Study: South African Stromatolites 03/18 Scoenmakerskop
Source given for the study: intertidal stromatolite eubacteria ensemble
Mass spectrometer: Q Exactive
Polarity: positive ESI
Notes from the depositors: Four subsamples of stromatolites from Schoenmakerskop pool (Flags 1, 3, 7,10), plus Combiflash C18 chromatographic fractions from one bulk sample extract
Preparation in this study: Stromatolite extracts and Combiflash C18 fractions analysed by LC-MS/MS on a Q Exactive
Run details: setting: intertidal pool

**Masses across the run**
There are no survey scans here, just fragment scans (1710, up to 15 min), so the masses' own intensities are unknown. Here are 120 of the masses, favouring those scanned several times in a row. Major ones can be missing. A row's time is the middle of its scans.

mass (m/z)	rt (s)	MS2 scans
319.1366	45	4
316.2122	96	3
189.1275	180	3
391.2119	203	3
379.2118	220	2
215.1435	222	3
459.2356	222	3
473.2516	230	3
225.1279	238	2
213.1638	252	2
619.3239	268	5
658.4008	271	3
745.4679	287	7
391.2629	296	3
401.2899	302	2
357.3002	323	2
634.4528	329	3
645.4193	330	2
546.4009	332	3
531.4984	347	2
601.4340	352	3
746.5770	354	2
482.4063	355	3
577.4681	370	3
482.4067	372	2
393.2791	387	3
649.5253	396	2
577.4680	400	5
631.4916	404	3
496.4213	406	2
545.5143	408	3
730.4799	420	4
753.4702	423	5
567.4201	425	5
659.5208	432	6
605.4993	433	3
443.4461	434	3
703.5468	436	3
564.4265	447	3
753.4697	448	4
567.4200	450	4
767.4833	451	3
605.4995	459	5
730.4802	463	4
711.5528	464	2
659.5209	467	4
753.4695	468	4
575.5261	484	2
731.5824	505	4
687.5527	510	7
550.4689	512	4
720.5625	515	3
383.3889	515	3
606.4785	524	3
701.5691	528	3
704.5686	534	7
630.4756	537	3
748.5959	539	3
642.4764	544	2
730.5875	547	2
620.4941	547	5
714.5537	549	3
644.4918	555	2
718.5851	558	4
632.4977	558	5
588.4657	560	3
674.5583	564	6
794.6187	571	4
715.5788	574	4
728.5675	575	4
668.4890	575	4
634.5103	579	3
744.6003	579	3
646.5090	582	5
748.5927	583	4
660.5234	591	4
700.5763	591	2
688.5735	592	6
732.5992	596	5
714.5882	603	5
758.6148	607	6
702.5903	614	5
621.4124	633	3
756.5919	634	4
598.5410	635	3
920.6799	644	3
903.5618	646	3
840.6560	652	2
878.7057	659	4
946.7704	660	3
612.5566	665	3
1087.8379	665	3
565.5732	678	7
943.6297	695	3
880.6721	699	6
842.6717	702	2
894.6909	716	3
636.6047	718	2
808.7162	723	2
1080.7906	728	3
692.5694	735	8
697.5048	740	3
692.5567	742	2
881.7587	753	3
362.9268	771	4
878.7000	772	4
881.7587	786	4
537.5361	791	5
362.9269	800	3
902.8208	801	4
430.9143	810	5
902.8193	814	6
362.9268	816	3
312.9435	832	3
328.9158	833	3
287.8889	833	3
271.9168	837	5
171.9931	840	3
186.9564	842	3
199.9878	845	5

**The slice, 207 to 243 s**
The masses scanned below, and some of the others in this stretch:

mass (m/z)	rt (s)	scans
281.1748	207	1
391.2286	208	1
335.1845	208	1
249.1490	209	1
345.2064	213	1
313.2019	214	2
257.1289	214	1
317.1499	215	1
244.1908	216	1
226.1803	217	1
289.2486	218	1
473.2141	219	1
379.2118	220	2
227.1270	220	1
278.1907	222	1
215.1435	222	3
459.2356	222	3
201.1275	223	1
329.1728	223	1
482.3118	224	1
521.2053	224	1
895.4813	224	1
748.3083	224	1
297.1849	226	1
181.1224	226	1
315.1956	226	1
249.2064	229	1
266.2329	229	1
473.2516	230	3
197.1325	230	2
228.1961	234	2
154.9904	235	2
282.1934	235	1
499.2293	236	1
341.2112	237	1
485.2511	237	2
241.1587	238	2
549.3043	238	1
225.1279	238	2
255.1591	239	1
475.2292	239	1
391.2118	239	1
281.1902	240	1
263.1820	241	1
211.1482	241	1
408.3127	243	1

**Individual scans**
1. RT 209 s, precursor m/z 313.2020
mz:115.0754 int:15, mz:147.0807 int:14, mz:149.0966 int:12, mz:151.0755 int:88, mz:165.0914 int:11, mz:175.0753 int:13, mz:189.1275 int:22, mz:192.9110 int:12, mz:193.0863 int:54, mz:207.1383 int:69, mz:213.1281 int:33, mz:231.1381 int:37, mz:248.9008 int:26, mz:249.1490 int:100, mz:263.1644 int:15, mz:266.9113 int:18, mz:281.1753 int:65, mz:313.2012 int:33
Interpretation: C17H29O5+; most likely C17H28O5 as [M+H]+. No structure assigned.
Possible structures for C17H28O5 [M+H]+ (probability): 0.11 Arteether, CCOC1OC2OC3(C)CCC4C(C)CCC(C1C)C24OO3; 0.10 methyl 9-(2-methoxy-3,4-dimethyl-5-oxofuran-2-yl)nonanoate, COC(=O)CCCCCCCCC1(OC)OC(=O)C(C)=C1C; 0.79 other
Assigned peaks: 313.2012: C17H29O5+ (precursor); 281.1753: C16H25O4+ (CH4O lost); 263.1644: C16H23O3+; 249.1490: C15H21O3+; 231.1381: C15H19O2+; 213.1281: C15H17O+; 207.1383: C13H19O2+; 165.0914: C10H13O2+; 151.0755: C9H11O2+; 149.0966: C10H13O+; 147.0807: C10H11O+; 115.0754: C6H11O2+

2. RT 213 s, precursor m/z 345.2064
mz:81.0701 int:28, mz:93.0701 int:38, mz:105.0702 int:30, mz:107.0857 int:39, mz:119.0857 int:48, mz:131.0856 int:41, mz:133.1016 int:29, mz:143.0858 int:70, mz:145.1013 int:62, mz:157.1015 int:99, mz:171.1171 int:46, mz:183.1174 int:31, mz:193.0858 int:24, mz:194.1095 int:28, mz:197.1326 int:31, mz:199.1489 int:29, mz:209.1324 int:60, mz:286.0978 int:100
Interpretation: Ion formula C21H29O4+; adduct and structure open.
Assigned peaks: 209.1324: C16H17+; 199.1489: C15H19+; 197.1326: C15H17+; 194.1095: C15H14+•; 193.0858: C11H13O3+; 183.1174: C14H15+; 171.1171: C13H15+; 157.1015: C12H13+; 145.1013: C11H13+; 143.0858: C11H11+; 133.1016: C10H13+; 131.0856: C10H11+; 119.0857: C9H11+; 107.0857: C8H11+; 105.0702: C8H9+; 93.0701: C7H9+; 81.0701: C6H9+

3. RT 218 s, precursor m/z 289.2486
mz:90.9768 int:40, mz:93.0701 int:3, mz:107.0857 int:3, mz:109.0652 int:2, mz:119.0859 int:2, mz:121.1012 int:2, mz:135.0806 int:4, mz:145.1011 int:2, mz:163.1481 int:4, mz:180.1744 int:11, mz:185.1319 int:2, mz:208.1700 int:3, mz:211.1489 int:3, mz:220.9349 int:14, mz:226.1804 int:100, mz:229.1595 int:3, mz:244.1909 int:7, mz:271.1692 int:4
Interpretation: Best ion formula, uncertain: C15H33N2O3+.
Assigned peaks: 244.1909: C13H26NO3+ (C2H7N lost); 226.1804: C13H24NO2+; 180.1744: C12H22N+; 135.0806: C9H11O+

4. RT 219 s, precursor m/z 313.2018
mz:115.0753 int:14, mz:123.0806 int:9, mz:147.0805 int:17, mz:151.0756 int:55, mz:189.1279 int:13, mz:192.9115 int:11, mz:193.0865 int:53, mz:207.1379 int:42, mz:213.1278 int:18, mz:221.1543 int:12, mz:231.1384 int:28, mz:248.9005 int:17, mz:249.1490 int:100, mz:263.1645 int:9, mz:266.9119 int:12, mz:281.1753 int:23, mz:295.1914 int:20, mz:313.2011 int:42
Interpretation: C17H29O5+; most likely C17H28O5 as [M+H]+. No structure assigned.
Possible structures for C17H28O5 [M+H]+ (probability): 0.11 Arteether, CCOC1OC2OC3(C)CCC4C(C)CCC(C1C)C24OO3; 0.10 methyl 9-(2-methoxy-3,4-dimethyl-5-oxofuran-2-yl)nonanoate, COC(=O)CCCCCCCCC1(OC)OC(=O)C(C)=C1C; 0.79 other
Assigned peaks: 313.2011: C17H29O5+ (precursor); 295.1914: C17H27O4+ (H2O lost); 281.1753: C16H25O4+ (CH4O lost); 263.1645: C16H23O3+; 249.1490: C15H21O3+; 231.1384: C15H19O2+; 221.1543: C14H21O2+ (C3H8O3 lost); 213.1278: C15H17O+; 207.1379: C13H19O2+; 151.0756: C9H11O2+; 147.0805: C10H11O+; 123.0806: C8H11O+; 115.0753: C6H11O2+

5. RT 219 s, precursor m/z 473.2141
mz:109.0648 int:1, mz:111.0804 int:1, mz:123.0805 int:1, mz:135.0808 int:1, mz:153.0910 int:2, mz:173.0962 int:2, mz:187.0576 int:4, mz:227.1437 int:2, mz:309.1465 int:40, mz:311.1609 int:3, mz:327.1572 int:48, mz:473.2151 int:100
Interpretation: C24H34NaO8+; most likely C24H34O8 as [M+Na]+. No structure assigned.
Assigned peaks: 473.2151: C24H34NaO8+ (precursor); 327.1572: C18H24NaO4+; 311.1609: C18H24NaO3+; 309.1465: C18H22NaO3+; 227.1437: C16H19O+; 187.0576: C6H12NaO5+; 173.0962: C12H13O+

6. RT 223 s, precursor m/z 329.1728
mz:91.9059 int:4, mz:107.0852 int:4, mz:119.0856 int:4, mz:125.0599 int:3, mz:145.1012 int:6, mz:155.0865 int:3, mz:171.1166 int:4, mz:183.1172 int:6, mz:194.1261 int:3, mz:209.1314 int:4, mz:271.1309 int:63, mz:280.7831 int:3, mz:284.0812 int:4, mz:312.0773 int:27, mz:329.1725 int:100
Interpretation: Best ion formula, uncertain: C18H26NaO4+.
Assigned peaks: 329.1725: C18H26NaO4+ (precursor); 271.1309: C15H20NaO3+ (C3H6O lost); 183.1172: C14H15+; 171.1166: C13H15+; 155.0865: C12H11+; 145.1012: C11H13+; 125.0599: C7H9O2+; 119.0856: C9H11+; 107.0852: C8H11+

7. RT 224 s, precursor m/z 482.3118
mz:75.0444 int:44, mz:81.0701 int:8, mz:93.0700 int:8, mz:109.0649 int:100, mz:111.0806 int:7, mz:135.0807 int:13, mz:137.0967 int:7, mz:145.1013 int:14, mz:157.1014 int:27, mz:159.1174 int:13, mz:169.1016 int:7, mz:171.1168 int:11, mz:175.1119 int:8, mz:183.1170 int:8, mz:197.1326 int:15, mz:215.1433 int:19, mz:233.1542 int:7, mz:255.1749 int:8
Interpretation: Candidate ion formulas, none certain: C26H44NO7+ 0.83. If C26H44NO7+: peaks explained: 255.1749 C18H23O+, 233.1542 C15H21O2+, 215.1433 C15H19O+, 197.1326 C15H17+, 183.1170 C14H15+, 175.1119 C12H15O+, 171.1168 C13H15+, 169.1016 C13H13+, 159.1174 C12H15+, 157.1014 C12H13+, 145.1013 C11H13+, 137.0967 C9H13O+, 135.0807 C9H11O+, 111.0806 C7H11O+, 109.0649 C7H9O+, 93.0700 C7H9+, 81.0701 C6H9+, 75.0444 C3H7O2+. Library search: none.

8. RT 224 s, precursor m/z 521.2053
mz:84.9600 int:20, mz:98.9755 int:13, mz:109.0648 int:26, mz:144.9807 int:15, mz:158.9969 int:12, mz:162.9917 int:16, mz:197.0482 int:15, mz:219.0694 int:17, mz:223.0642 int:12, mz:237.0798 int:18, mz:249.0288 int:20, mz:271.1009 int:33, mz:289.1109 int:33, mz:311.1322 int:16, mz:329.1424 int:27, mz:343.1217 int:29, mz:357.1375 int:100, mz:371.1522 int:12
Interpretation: Fragments with one fitting formula: 109.0648 C7H9O+. No confident formula. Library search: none.

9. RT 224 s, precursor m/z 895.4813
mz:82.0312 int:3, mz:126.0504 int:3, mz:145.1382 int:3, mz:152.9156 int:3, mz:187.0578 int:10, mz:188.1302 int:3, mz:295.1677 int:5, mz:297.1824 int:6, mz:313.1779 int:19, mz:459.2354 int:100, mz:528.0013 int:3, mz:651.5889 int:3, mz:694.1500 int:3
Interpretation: Best ion formula, uncertain: C48H72NaO14+. Likely class: Macrolides and analogues.
Assigned peaks: 459.2354: C24H36NaO7+; 313.1779: C18H26NaO3+; 297.1824: C18H26NaO2+; 295.1677: C18H24NaO2+; 187.0578: C6H12NaO5+

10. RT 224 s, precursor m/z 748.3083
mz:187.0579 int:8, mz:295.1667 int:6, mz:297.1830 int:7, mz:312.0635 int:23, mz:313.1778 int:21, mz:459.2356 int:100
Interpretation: Candidate ion formulas, none certain: C42H47NNaO10+ 0.10. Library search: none.

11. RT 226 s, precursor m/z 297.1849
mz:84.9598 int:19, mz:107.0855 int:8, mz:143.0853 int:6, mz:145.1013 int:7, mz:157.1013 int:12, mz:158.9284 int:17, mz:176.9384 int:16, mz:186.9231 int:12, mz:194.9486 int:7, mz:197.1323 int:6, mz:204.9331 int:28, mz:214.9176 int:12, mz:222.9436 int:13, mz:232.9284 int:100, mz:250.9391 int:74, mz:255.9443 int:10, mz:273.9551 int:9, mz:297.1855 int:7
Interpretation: Best ion formula, uncertain: C20H25O2+. Some main peaks are unassigned, so the spectrum may be mixed.

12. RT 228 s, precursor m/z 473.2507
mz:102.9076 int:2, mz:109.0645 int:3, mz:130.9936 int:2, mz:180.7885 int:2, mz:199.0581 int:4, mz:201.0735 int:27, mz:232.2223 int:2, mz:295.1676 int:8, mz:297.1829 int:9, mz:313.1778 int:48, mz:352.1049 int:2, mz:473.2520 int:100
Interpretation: C25H38NaO7+; most likely C25H38O7 as [M+Na]+. No structure assigned.
Assigned peaks: 473.2520: C25H38NaO7+ (precursor); 313.1778: C18H26NaO3+; 297.1829: C18H26NaO2+; 295.1676: C18H24NaO2+; 201.0735: C7H14NaO5+; 199.0581: C7H12NaO5+; 109.0645: C7H9O+

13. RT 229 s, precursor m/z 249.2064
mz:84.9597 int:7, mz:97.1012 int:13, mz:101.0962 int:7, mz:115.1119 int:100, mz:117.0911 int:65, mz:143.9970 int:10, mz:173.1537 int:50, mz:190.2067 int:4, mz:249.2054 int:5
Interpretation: C13H29O4+; most likely C13H28O4 as [M+H]+. No structure assigned. Likely class: Organooxygen compounds.
Assigned peaks: 249.2054: C13H29O4+ (precursor); 173.1537: C10H21O2+ (C3H8O2 lost); 117.0911: C6H13O2+; 115.1119: C7H15O+; 101.0962: C6H13O+; 97.1012: C7H13+

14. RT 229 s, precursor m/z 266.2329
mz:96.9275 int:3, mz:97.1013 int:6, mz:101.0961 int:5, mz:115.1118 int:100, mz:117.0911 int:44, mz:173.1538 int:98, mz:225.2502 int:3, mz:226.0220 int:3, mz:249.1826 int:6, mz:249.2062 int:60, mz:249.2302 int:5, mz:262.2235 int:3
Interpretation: Comes out with scan 13, and the two masses fit one molecule, C13H28O4, as [M+H]+ there and [M+NH4]+ here. Tentatively Tri(propylene glycol) butyl ether, CCCCOCC(C)OCC(C)OCC(C)O (C13H28O4, [M+NH4]+). Likely class: Organooxygen compounds.
Possible structures for C13H28O4 [M+NH4]+ (probability): 0.58 Tri(propylene glycol) butyl ether, CCCCOCC(C)OCC(C)OCC(C)O; 0.08 3-[3-(3-butoxypropoxy)propoxy]propan-1-ol, CCCCOCCCOCCCOCCCO; 0.34 other
Assigned peaks: 249.2062: C13H29O4+ (NH3 lost); 173.1538: C10H21O2+; 117.0911: C6H13O2+; 115.1118: C7H15O+; 101.0961: C6H13O+; 97.1013: C7H13+

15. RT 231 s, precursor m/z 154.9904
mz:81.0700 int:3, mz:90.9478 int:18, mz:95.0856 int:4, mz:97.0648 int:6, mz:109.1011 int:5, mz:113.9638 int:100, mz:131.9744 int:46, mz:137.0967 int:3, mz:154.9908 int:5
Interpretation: Reads as iron adduct ion (FeC4H7N2O+).

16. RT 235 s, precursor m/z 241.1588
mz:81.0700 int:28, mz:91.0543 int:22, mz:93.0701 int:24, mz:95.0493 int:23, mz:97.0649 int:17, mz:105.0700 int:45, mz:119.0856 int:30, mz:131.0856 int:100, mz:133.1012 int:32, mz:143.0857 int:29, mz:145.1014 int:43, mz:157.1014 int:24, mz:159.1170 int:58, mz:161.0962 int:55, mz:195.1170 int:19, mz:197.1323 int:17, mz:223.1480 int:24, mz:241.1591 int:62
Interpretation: Ion formula C17H21O+; adduct and structure open.
Assigned peaks: 241.1591: C17H21O+ (precursor); 223.1480: C17H19+ (H2O lost); 197.1323: C15H17+ (C2H4O lost); 195.1170: C15H15+ (C2H6O lost); 161.0962: C11H13O+ (C6H8 lost); 159.1170: C12H15+ (C5H6O lost); 157.1014: C12H13+ (C5H8O lost); 145.1014: C11H13+ (C6H8O lost); 143.0857: C11H11+ (C6H10O lost); 133.1012: C10H13+; 131.0856: C10H11+; 119.0856: C9H11+; 105.0700: C8H9+; 97.0649: C6H9O+; 95.0493: C6H7O+; 93.0701: C7H9+; 91.0543: C7H7+; 81.0700: C6H9+

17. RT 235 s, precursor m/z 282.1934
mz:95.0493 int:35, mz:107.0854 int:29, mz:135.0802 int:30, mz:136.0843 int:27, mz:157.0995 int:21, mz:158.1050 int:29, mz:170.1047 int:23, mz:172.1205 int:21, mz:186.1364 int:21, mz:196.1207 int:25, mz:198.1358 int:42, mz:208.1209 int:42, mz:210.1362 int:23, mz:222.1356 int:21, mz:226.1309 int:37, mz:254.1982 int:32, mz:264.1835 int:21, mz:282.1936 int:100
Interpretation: Mass differences fit H2O to 264.1835, CO to 254.1982, C4H8 to 226.1309. Fragments with one fitting formula: 107.0854 C8H11+. No confident formula. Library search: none.

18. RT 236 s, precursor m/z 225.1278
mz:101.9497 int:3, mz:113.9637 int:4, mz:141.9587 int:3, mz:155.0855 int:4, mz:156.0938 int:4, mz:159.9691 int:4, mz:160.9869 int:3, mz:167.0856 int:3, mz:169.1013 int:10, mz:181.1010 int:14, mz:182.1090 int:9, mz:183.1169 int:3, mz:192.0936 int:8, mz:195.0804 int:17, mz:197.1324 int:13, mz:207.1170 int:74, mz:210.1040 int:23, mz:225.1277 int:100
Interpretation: Ion formula C16H17O+; adduct and structure open.
Assigned peaks: 225.1277: C16H17O+ (precursor); 210.1040: C15H14O+•; 207.1170: C16H15+ (H2O lost); 197.1324: C15H17+ (CO lost); 195.0804: C14H11O+ (C2H6 lost); 192.0936: C15H12+•; 183.1169: C14H15+ (C2H2O lost); 182.1090: C14H14+•; 181.1010: C14H13+ (C2H4O lost); 169.1013: C13H13+ (C3H4O lost); 167.0856: C13H11+ (C3H6O lost); 155.0855: C12H11+ (C4H6O lost)

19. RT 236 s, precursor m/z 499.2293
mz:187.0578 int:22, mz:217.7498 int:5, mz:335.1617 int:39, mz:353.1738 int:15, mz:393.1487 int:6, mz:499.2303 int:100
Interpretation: Best ion formula, uncertain: C26H36NaO8+.
Assigned peaks: 499.2303: C26H36NaO8+ (precursor); 353.1738: C20H26NaO4+; 335.1617: C20H24NaO3+; 187.0578: C6H12NaO5+

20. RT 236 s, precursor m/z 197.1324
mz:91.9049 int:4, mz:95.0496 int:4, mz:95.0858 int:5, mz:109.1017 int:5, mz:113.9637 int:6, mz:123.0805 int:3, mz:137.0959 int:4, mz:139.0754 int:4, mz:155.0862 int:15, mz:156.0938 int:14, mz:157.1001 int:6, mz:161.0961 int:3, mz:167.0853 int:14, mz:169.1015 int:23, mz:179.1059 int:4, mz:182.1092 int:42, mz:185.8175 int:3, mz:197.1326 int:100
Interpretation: Ion formula C15H17+; adduct and structure open.
Assigned peaks: 197.1326: C15H17+ (precursor); 182.1092: C14H14+•; 169.1015: C13H13+ (C2H4 lost); 167.0853: C13H11+ (C2H6 lost); 156.0938: C12H12+•; 155.0862: C12H11+ (C3H6 lost); 109.1017: C8H13+ (C7H4 lost); 95.0858: C7H11+

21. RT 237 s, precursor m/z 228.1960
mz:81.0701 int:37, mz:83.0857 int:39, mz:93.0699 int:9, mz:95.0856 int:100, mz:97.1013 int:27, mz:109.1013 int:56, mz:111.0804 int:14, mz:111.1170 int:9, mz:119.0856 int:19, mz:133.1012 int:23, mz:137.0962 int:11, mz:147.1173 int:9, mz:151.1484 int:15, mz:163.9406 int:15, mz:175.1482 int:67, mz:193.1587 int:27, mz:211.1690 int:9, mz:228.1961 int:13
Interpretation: Ion formula C13H26NO2+; adduct and structure open. Likely class: Fatty Acyls.
Assigned peaks: 228.1961: C13H26NO2+ (precursor); 211.1690: C13H23O2+ (NH3 lost); 193.1587: C13H21O+ (H2O + NH3 lost); 175.1482: C13H19+ (2 H2O + NH3 lost); 151.1484: C11H19+ (C2H7NO2 lost); 147.1173: C11H15+; 133.1012: C10H13+; 119.0856: C9H11+; 111.1170: C8H15+; 111.0804: C7H11O+; 109.1013: C8H13+; 97.1013: C7H13+; 95.0856: C7H11+; 93.0699: C7H9+; 83.0857: C6H11+; 81.0701: C6H9+

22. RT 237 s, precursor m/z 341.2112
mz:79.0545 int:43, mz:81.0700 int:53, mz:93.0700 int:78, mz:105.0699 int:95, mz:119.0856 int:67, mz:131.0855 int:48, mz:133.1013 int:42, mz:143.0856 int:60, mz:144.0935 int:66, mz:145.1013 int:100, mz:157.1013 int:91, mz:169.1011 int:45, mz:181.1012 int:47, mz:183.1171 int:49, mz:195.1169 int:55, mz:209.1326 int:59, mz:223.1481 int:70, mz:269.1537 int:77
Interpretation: Ion formula C22H29O3+; adduct and structure open.
Assigned peaks: 269.1537: C18H21O2+ (C4H8O lost); 223.1481: C17H19+; 209.1326: C16H17+; 195.1169: C15H15+; 183.1171: C14H15+; 181.1012: C14H13+; 169.1011: C13H13+; 157.1013: C12H13+; 145.1013: C11H13+; 144.0935: C11H12+•; 143.0856: C11H11+; 133.1013: C10H13+; 131.0855: C10H11+; 119.0856: C9H11+; 105.0699: C8H9+; 93.0700: C7H9+; 81.0700: C6H9+; 79.0545: C6H7+

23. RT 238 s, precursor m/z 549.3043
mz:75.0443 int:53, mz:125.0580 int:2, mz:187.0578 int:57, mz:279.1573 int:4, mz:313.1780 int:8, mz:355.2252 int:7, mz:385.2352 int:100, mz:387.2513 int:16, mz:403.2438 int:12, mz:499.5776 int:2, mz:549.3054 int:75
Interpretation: C28H46NaO9+; most likely C28H46O9 as [M+Na]+. No structure assigned.
Assigned peaks: 549.3054: C28H46NaO9+ (precursor); 387.2513: C22H36NaO4+; 385.2352: C22H34NaO4+; 355.2252: C21H32NaO3+; 313.1780: C18H26NaO3+; 187.0578: C6H12NaO5+; 75.0443: C3H7O2+

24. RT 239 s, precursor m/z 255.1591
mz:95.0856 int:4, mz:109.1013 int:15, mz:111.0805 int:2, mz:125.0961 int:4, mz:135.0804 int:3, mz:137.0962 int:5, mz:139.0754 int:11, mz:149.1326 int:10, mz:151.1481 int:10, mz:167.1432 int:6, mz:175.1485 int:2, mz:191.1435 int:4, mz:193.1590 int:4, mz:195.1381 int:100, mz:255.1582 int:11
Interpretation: Ion formula C14H23O4+; adduct and structure open.
Assigned peaks: 255.1582: C14H23O4+ (precursor); 195.1381: C12H19O2+ (C2H4O2 lost); 167.1432: C11H19O+ (C3H4O3 lost); 151.1481: C11H19+; 149.1326: C11H17+; 139.0754: C8H11O2+; 137.0962: C9H13O+; 109.1013: C8H13+; 95.0856: C7H11+

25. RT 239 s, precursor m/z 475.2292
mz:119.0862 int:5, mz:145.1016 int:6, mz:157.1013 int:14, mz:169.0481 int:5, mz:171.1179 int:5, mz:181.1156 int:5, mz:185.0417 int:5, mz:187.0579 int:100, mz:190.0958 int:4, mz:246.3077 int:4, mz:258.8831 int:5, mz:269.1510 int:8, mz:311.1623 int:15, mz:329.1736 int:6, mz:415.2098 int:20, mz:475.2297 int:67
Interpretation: Fragments with one fitting formula: 157.1013 C12H13+, 145.1016 C11H13+. No confident formula. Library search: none.

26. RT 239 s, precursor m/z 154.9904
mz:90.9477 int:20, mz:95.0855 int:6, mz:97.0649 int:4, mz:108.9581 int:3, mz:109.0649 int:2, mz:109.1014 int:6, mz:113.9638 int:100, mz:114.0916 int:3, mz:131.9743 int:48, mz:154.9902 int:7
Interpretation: Reads as iron adduct ion (FeC4H7N2O+).

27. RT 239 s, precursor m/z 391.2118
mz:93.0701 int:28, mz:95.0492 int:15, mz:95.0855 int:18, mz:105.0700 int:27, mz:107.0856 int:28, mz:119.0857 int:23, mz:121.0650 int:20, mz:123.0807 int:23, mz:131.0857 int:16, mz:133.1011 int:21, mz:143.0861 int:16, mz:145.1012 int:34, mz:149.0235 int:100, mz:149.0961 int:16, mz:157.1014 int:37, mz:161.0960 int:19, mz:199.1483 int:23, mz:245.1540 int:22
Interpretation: Mass differences fit C6H10O4 to 245.1540. Candidate ion formulas, none certain: C22H31O6+ 0.84. If C22H31O6+: assigned product ions: 245.1540 C16H21O2+, 199.1483 C15H19+, 161.0960 C11H13O+, 157.1014 C12H13+, 149.0961 C10H13O+, 149.0235 C8H5O3+, 145.1012 C11H13+, 143.0861 C11H11+, 133.1011 C10H13+, 131.0857 C10H11+, 123.0807 C8H11O+, 121.0650 C8H9O+, 119.0857 C9H11+, 107.0856 C8H11+, 105.0700 C8H9+, 95.0855 C7H11+, 95.0492 C6H7O+, 93.0701 C7H9+. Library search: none.

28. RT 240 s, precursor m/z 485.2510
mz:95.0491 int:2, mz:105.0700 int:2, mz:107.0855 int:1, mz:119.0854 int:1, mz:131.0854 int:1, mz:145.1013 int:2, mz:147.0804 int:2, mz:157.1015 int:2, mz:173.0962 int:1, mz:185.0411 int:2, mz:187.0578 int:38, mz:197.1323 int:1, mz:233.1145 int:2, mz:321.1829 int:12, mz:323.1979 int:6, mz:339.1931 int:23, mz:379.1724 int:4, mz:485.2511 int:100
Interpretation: C26H38NaO7+; most likely C26H38O7 as [M+Na]+. No structure assigned.
Assigned peaks: 485.2511: C26H38NaO7+ (precursor); 379.1724: C18H28NaO7+; 339.1931: C20H28NaO3+; 323.1979: C20H28NaO2+; 321.1829: C20H26NaO2+; 233.1145: C12H18NaO3+; 187.0578: C6H12NaO5+; 157.1015: C12H13+; 147.0804: C10H11O+; 145.1013: C11H13+; 95.0491: C6H7O+

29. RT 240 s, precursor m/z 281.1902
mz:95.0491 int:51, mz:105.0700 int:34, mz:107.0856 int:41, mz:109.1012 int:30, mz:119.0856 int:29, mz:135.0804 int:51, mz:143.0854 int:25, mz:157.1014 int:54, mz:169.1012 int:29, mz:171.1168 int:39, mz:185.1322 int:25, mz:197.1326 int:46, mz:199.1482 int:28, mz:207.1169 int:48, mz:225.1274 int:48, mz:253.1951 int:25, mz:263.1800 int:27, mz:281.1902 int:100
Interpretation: Ion formula C20H25O+; adduct and structure open.
Assigned peaks: 281.1902: C20H25O+ (precursor); 263.1800: C20H23+ (H2O lost); 253.1951: C19H25+ (CO lost); 225.1274: C16H17O+ (C4H8 lost); 207.1169: C16H15+ (C4H10O lost); 199.1482: C15H19+ (C5H6O lost); 197.1326: C15H17+ (C5H8O lost); 185.1322: C14H17+ (C6H8O lost); 171.1168: C13H15+; 169.1012: C13H13+; 157.1014: C12H13+; 143.0854: C11H11+; 135.0804: C9H11O+; 119.0856: C9H11+; 109.1012: C8H13+; 107.0856: C8H11+; 105.0700: C8H9+; 95.0491: C6H7O+

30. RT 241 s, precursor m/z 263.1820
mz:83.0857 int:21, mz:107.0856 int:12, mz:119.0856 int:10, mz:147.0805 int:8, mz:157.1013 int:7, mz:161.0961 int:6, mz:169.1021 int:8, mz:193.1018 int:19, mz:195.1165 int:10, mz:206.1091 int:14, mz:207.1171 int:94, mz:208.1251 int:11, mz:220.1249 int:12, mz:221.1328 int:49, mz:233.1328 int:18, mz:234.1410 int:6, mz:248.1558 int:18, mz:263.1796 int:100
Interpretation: Fragments with one fitting formula: 169.1021 C13H13+, 119.0856 C9H11+, 107.0856 C8H11+, 83.0857 C6H11+. No confident formula. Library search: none.

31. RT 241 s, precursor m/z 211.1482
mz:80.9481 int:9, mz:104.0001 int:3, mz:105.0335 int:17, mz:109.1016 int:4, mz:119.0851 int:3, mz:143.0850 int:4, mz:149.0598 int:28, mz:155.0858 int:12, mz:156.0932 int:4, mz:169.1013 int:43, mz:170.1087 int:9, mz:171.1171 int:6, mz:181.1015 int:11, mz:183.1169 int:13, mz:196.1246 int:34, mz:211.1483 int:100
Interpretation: Best ion formula, uncertain: C16H19+.
Assigned peaks: 211.1483: C16H19+ (precursor); 196.1246: C15H16+•; 183.1169: C14H15+ (C2H4 lost); 181.1015: C14H13+ (C2H6 lost); 171.1171: C13H15+ (C3H4 lost); 170.1087: C13H14+•; 169.1013: C13H13+ (C3H6 lost); 155.0858: C12H11+ (C4H8 lost); 143.0850: C11H11+ (C5H8 lost); 119.0851: C9H11+ (C7H8 lost); 109.1016: C8H13+

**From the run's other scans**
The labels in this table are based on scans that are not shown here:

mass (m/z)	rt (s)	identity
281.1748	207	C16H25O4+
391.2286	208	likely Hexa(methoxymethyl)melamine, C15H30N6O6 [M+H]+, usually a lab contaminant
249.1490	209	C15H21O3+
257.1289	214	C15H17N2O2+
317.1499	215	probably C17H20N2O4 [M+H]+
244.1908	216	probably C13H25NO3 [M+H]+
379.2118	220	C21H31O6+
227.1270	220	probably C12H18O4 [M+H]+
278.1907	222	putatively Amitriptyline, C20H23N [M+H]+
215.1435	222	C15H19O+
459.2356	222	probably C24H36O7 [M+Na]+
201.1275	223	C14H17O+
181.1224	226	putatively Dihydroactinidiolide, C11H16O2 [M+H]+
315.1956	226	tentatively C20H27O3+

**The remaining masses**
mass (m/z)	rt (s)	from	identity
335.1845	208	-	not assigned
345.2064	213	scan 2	C21H29O4+
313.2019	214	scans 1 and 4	probably C17H28O5 [M+H]+
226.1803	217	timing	probably [M+H-H2O]+ of the molecule that gives 244.1908 (C13H25NO3)
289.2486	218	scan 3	tentatively C15H33N2O3+
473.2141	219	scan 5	probably C24H34O8 [M+Na]+
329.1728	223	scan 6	tentatively C18H26NaO4+
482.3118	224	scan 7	not assigned
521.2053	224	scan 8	not assigned
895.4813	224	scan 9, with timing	probably [2M+Na]+ of the molecule that gives 459.2356 (C24H36O7)
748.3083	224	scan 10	not assigned
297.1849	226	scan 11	tentatively C20H25O2+ (the spectrum may be mixed)
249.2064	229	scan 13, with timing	probably [M+H]+ of the molecule that gives 266.2329 (tentatively Tri(propylene glycol) butyl ether), usually a lab contaminant
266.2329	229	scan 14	tentatively Tri(propylene glycol) butyl ether, C13H28O4 [M+NH4]+, usually a lab contaminant
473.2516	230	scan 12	probably C25H38O7 [M+Na]+
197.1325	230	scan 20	C15H17+
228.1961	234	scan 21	C13H26NO2+
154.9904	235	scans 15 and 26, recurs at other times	probably an iron adduct ion (perhaps background, or a peak's tail)
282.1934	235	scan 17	not assigned
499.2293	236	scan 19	tentatively C26H36NaO8+
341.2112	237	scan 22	C22H29O3+
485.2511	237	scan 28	probably C26H38O7 [M+Na]+
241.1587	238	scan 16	C17H21O+
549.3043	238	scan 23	probably C28H46O9 [M+Na]+
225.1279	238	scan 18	C16H17O+
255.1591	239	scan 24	C14H23O4+
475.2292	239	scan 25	not assigned
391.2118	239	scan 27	not assigned
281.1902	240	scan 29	C20H25O+
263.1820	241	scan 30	not assigned
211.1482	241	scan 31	tentatively C16H19+
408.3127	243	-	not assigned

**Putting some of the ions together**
- At 216 s, 2 masses probably come from one molecule, C13H25NO3: 244.1908 [M+H]+ and 226.1803 [M+H-H2O]+.
- At 222 s, 2 masses probably come from one molecule, C24H36O7: 459.2356 [M+Na]+ and 895.4813 [2M+Na]+.
- At 229 s, 2 masses probably come from one molecule, tentatively Tri(propylene glycol) butyl ether (C13H28O4), usually a lab contaminant: 266.2329 [M+NH4]+ and 249.2064 [M+H]+.